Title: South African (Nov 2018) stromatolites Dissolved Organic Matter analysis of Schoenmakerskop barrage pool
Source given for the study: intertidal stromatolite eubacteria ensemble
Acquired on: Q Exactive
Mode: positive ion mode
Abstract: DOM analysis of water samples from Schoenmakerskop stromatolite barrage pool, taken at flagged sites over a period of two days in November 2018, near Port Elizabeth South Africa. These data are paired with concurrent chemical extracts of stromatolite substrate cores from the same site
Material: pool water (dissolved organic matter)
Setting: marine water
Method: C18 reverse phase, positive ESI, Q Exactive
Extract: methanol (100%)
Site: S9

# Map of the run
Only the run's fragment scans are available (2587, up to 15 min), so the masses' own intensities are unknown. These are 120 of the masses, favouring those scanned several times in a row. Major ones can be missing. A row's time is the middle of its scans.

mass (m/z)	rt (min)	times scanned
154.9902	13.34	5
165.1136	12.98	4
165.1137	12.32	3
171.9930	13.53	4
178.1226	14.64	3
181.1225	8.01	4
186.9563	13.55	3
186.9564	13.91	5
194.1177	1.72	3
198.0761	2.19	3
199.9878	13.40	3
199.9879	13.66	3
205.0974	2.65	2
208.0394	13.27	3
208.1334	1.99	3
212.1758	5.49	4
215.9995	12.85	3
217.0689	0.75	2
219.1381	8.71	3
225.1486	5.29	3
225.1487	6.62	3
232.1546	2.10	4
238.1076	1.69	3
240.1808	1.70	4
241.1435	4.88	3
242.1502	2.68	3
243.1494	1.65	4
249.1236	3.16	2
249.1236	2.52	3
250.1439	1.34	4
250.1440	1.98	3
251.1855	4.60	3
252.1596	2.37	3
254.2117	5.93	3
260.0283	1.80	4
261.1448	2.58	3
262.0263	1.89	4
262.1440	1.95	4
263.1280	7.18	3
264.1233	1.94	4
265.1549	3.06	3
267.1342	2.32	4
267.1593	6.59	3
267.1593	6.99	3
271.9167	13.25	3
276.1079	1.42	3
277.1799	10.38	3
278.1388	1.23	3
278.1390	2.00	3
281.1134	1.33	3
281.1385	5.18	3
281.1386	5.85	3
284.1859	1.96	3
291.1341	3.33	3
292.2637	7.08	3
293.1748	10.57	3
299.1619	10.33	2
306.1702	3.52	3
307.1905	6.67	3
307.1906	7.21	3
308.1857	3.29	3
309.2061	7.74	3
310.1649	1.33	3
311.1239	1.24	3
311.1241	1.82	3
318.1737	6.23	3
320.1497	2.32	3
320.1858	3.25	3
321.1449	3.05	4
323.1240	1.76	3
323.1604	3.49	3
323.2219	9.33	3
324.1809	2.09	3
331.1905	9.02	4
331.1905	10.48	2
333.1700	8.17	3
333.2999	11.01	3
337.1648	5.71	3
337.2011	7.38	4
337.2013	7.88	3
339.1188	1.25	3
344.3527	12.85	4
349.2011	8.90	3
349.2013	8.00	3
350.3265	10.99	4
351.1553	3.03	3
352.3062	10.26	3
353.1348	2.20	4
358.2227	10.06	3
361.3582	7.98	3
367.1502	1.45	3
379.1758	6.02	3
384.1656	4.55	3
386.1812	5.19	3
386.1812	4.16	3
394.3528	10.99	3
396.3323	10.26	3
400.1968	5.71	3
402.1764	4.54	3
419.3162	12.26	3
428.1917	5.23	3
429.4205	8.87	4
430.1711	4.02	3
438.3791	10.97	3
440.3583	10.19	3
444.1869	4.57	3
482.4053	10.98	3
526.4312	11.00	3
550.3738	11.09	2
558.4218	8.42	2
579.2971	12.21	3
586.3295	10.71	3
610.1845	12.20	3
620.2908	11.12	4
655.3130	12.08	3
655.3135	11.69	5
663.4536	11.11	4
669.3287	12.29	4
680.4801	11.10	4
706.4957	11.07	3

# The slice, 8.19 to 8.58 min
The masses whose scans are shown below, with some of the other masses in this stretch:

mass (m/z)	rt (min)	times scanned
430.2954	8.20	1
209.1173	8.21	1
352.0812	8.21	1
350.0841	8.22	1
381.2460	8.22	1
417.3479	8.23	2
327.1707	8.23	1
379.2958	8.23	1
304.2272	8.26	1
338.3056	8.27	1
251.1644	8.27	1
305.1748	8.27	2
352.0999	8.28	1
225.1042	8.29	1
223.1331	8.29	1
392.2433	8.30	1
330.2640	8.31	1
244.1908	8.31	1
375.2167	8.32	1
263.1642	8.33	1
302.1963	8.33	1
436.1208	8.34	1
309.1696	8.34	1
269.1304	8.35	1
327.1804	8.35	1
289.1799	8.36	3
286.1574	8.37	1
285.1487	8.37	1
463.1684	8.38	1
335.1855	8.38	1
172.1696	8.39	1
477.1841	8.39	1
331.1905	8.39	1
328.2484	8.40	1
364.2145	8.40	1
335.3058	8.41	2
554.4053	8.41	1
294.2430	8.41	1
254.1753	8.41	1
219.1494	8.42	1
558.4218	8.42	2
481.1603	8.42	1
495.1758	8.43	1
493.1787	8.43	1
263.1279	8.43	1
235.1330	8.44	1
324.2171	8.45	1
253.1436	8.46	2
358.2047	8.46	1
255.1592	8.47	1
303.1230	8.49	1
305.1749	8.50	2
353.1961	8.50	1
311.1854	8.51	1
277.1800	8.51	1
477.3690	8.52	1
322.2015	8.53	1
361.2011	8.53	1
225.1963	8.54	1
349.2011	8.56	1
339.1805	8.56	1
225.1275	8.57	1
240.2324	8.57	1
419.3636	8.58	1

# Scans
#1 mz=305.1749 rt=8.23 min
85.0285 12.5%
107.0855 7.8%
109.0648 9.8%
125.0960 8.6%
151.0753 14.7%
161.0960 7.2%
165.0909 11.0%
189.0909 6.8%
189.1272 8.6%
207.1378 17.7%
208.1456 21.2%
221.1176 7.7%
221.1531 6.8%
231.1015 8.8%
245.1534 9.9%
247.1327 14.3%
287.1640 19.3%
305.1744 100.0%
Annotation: Ion formula C18H25O4+; adduct and structure open.

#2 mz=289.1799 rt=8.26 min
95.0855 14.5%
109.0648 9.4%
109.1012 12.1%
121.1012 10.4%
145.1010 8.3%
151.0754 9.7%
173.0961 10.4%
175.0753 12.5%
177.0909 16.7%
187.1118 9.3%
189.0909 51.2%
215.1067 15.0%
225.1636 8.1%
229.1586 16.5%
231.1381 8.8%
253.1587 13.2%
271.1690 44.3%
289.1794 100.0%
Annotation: Ion formula C18H25O3+; adduct and structure open.

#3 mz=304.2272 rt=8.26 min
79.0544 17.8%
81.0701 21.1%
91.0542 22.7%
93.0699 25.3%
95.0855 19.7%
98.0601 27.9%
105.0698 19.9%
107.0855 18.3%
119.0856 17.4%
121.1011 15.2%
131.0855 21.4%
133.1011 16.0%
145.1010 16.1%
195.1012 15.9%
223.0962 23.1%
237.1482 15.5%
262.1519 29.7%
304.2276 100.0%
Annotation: Ion formula C19H30NO2+; adduct and structure open.

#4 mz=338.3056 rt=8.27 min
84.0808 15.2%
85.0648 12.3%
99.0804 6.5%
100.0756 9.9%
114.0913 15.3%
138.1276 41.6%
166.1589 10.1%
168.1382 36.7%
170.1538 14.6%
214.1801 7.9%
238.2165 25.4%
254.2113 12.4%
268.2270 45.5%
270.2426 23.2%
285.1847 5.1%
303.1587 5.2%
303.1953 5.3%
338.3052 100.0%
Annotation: Ion formula C21H40NO2+; adduct and structure open.

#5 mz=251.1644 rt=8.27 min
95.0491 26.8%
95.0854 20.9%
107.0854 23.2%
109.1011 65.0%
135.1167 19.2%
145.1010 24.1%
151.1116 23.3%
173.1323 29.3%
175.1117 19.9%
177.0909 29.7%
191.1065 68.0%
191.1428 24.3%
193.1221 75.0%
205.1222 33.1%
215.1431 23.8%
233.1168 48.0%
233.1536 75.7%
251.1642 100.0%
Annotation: Ion formula C15H23O3+; adduct and structure open.

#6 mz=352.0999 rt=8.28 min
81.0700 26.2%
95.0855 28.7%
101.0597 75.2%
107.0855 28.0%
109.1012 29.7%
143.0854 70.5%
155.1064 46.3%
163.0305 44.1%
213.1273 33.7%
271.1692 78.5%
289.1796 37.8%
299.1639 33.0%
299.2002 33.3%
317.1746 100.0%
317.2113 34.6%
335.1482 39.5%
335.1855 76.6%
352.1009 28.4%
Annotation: By mass alone: 155.1064 C9H15O2+, 143.0854 C11H11+, 109.1012 C8H13+, 101.0597 C5H9O2+, 95.0855 C7H11+.

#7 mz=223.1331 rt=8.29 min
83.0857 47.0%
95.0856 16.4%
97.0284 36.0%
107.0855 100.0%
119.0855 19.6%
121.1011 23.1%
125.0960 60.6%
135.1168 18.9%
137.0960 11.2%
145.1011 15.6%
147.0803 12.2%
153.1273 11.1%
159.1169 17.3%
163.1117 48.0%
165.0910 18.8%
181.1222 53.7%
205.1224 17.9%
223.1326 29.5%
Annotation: Ion formula C13H19O3+; adduct and structure open.

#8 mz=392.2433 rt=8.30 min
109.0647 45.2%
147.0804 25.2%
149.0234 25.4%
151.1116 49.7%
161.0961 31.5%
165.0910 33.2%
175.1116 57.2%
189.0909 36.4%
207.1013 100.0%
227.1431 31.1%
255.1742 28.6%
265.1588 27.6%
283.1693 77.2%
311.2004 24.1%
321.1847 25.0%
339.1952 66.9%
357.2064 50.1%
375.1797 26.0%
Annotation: C22H34NO5+; most likely C22H30O5 as [M+NH4]+. No structure assigned.

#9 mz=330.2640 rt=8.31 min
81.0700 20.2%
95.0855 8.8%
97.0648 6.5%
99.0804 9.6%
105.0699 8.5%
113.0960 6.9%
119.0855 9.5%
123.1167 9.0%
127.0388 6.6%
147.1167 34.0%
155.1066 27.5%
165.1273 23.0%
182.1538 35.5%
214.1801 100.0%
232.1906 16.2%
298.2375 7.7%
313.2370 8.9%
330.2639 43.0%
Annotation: Ion formula C18H36NO4+; adduct and structure open. Class: Fatty Acyls.

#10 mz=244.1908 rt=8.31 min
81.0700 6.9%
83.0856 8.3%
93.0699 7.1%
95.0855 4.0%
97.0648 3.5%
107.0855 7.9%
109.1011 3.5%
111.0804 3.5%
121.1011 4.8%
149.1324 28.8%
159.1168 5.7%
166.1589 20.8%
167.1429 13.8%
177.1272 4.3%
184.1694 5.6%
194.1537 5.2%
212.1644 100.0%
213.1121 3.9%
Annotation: C13H26NO3+; most likely C13H25NO3 as [M+H]+. No structure assigned. Class: Fatty Acyls.

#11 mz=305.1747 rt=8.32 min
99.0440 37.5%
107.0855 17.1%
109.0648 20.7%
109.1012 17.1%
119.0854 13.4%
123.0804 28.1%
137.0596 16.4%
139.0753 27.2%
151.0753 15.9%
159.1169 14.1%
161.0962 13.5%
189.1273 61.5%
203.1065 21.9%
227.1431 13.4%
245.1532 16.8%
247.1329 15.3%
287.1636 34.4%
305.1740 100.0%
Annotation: Ion formula C18H25O4+; adduct and structure open.

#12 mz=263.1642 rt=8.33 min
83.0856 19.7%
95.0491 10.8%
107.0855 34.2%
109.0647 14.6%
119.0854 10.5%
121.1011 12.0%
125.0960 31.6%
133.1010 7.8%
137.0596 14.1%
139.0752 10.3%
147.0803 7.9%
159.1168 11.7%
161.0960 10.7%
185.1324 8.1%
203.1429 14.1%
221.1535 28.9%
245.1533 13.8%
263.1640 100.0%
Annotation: Ion formula C16H23O3+; adduct and structure open.

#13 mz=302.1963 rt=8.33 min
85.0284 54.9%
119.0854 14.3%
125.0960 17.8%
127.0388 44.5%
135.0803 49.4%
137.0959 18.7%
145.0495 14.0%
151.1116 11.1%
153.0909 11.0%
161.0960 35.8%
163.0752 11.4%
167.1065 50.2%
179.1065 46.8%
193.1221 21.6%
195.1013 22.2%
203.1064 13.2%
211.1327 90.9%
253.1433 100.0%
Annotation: C15H28NO5+; most likely C15H24O5 as [M+NH4]+. No structure assigned.

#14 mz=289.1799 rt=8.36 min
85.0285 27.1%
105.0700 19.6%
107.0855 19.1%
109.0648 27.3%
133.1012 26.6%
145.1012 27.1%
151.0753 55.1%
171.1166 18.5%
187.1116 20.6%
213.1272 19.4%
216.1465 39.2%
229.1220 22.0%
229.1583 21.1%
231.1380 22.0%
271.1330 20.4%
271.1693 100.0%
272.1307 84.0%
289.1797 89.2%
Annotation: Ion formula C18H25O3+; adduct and structure open.

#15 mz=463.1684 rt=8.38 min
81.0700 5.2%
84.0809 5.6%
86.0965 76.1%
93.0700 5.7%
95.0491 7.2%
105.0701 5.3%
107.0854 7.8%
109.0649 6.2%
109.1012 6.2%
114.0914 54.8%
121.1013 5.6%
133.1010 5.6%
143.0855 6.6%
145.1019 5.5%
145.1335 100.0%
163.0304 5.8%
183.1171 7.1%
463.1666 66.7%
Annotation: Tentative formulas, best first: C26H27N2O4S+ 0.11. By mass alone: 145.1335 C7H17N2O+, 114.0914 C6H12NO+, 107.0854 C8H11+, 95.0491 C6H7O+, 86.0965 C5H12N+.

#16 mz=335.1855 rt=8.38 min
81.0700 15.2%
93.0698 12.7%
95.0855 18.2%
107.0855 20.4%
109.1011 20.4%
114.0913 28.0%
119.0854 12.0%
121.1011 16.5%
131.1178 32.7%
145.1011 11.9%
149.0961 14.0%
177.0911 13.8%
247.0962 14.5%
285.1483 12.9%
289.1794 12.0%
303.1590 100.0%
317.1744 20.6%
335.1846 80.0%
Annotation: Ion formula C19H27O5+; adduct and structure open.

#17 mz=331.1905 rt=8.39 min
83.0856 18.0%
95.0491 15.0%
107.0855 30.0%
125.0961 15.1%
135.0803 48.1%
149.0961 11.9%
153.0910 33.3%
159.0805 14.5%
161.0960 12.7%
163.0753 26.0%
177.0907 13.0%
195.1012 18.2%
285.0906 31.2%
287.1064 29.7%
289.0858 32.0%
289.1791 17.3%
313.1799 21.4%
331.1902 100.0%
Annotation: Ion formula C20H27O4+; adduct and structure open.

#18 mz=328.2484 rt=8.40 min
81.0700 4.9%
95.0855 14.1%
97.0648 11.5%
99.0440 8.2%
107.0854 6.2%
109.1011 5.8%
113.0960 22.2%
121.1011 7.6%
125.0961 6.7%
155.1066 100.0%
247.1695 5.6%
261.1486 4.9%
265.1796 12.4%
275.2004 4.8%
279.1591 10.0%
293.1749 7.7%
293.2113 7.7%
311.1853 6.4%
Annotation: C18H34NO4+; most likely C18H30O4 as [M+NH4]+. No structure assigned.

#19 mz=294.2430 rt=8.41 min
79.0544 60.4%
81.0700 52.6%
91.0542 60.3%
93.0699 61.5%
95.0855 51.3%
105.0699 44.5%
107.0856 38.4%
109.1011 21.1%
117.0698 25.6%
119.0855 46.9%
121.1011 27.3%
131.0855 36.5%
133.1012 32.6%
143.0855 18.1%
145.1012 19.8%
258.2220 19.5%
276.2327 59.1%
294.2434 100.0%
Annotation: Ion formula C18H32NO2+; adduct and structure open.

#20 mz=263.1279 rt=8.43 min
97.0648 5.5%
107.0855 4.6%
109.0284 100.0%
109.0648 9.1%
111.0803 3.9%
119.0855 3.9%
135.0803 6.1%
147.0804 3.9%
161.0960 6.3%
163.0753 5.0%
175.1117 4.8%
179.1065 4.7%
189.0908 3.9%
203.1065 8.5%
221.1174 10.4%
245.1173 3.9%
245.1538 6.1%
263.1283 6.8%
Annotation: Ion formula C15H19O4+; adduct and structure open.

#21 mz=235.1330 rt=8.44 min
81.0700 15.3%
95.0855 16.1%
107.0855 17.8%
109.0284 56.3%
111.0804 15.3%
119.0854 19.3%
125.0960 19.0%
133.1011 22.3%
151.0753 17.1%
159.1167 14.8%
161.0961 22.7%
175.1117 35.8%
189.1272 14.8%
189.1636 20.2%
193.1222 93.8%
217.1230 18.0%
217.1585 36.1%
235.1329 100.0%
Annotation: Ion formula C14H19O3+; adduct and structure open.

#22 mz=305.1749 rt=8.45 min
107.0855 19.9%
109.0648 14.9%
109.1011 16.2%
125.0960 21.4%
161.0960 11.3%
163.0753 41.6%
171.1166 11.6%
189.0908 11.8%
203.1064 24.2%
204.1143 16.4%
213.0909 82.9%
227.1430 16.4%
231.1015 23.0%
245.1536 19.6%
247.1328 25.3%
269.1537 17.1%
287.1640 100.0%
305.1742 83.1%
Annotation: Ion formula C18H25O4+; adduct and structure open.

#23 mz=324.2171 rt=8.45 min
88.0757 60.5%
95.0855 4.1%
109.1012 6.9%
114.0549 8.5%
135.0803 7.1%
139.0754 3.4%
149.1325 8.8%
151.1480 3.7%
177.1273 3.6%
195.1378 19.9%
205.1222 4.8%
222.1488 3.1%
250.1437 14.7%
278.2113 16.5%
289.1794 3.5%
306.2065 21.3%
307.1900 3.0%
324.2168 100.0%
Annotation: Ion formula C18H30NO4+; adduct and structure open.

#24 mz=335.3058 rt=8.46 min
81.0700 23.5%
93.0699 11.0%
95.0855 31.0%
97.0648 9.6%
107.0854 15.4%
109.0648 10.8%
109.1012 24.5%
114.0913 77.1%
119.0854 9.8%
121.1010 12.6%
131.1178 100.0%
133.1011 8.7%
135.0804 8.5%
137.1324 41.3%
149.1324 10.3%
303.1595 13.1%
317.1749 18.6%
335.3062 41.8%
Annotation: C21H39N2O+; most likely C21H38N2O as [M+H]+. No structure assigned. Class: Prenol lipids.

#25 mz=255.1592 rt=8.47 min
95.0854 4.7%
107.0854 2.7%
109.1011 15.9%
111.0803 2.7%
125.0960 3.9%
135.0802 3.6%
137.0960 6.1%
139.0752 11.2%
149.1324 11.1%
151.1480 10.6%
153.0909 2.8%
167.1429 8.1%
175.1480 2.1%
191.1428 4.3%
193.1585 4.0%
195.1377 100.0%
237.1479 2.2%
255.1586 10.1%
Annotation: Ion formula C14H23O4+; adduct and structure open.

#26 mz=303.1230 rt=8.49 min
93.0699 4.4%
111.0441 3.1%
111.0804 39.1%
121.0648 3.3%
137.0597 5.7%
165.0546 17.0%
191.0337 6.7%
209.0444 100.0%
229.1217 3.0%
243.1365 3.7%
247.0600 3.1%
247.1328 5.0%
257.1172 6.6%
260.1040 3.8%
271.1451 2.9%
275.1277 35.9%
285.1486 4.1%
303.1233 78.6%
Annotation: Ion formula C17H19O5+; adduct and structure open.

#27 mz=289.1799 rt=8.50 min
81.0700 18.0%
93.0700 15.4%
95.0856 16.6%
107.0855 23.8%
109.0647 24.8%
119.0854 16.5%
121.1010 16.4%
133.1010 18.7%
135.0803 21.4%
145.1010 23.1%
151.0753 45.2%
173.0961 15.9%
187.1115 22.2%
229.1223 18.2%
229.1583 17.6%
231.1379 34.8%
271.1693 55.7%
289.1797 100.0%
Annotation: Ion formula C18H25O3+; adduct and structure open.

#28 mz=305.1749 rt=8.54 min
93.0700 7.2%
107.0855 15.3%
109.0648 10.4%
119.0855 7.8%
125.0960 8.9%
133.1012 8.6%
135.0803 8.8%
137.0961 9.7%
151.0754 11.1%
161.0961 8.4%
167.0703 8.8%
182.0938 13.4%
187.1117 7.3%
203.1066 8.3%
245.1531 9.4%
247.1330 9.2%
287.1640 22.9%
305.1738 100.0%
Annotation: Ion formula C18H25O4+; adduct and structure open.

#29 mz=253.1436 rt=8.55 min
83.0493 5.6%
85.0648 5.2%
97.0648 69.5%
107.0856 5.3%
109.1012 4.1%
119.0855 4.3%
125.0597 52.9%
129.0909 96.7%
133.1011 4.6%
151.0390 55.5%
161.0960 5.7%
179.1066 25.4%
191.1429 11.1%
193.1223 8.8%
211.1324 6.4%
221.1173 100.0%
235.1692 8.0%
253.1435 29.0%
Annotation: Ion formula C14H21O4+; adduct and structure open.

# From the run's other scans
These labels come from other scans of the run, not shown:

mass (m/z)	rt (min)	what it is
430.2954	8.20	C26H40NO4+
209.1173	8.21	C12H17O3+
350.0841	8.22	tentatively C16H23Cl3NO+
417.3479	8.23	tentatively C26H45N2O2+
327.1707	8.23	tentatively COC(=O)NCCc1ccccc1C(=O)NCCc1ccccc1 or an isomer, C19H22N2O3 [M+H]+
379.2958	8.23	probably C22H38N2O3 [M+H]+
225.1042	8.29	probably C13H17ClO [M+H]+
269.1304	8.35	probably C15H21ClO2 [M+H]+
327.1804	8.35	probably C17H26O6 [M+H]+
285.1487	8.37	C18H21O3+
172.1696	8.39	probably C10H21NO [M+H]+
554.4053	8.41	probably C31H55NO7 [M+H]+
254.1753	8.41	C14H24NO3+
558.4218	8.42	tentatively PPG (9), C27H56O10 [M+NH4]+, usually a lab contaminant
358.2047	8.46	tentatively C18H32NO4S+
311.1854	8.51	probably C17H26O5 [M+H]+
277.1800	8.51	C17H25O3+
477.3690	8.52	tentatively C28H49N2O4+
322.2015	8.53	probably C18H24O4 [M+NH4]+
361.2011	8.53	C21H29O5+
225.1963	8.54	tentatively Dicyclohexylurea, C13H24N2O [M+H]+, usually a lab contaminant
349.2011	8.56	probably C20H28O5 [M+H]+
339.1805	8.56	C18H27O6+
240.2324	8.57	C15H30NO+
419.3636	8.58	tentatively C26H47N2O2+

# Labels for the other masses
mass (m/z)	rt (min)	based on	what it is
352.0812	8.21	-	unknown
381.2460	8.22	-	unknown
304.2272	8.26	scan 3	C19H30NO2+
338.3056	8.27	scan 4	C21H40NO2+
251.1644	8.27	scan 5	C15H23O3+
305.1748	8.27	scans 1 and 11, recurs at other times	C18H25O4+ (perhaps background, or a peak's tail)
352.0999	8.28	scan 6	unknown
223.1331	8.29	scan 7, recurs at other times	C13H19O3+ (perhaps background, or a peak's tail)
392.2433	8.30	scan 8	probably C22H30O5 [M+NH4]+
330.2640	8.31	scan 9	C18H36NO4+
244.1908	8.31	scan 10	probably C13H25NO3 [M+H]+
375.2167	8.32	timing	probably [M+H]+ of the molecule that gives 392.2433 (C22H30O5)
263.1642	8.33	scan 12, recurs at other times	C16H23O3+ (perhaps background, or a peak's tail)
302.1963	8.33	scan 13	probably C15H24O5 [M+NH4]+
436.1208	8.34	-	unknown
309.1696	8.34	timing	probably [M+H-H2O]+ of the molecule that gives 327.1804 (C17H26O6)
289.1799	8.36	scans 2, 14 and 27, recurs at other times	C18H25O3+ (perhaps background, or a peak's tail)
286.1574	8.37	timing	probably [M+NH4]+ of the molecule that gives 269.1304 (C15H21ClO2)
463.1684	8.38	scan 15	unknown
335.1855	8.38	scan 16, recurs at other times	C19H27O5+ (perhaps background, or a peak's tail)
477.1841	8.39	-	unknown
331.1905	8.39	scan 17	C20H27O4+
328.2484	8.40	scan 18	probably C18H30O4 [M+NH4]+
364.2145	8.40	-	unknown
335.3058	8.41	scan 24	probably C21H38N2O [M+H]+
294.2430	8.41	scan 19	C18H32NO2+
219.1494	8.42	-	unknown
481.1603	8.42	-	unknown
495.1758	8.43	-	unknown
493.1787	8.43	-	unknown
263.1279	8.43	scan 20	C15H19O4+
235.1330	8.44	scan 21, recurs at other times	C14H19O3+ (perhaps background, or a peak's tail)
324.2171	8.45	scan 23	C18H30NO4+
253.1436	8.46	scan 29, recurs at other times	C14H21O4+ (perhaps background, or a peak's tail)
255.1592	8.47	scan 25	C14H23O4+
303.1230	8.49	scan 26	C17H19O5+
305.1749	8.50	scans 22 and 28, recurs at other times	C18H25O4+ (perhaps background, or a peak's tail)
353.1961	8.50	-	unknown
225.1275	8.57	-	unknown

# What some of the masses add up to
- At 8.30 min, 2 masses probably come from one molecule, C22H30O5: 392.2433 [M+NH4]+ and 375.2167 [M+H]+.
- At 8.35 min, 2 masses probably come from one molecule, C15H21ClO2: 269.1304 [M+H]+ and 286.1574 [M+NH4]+.
- At 8.35 min, 2 masses probably come from one molecule, C17H26O6: 327.1804 [M+H]+ and 309.1696 [M+H-H2O]+.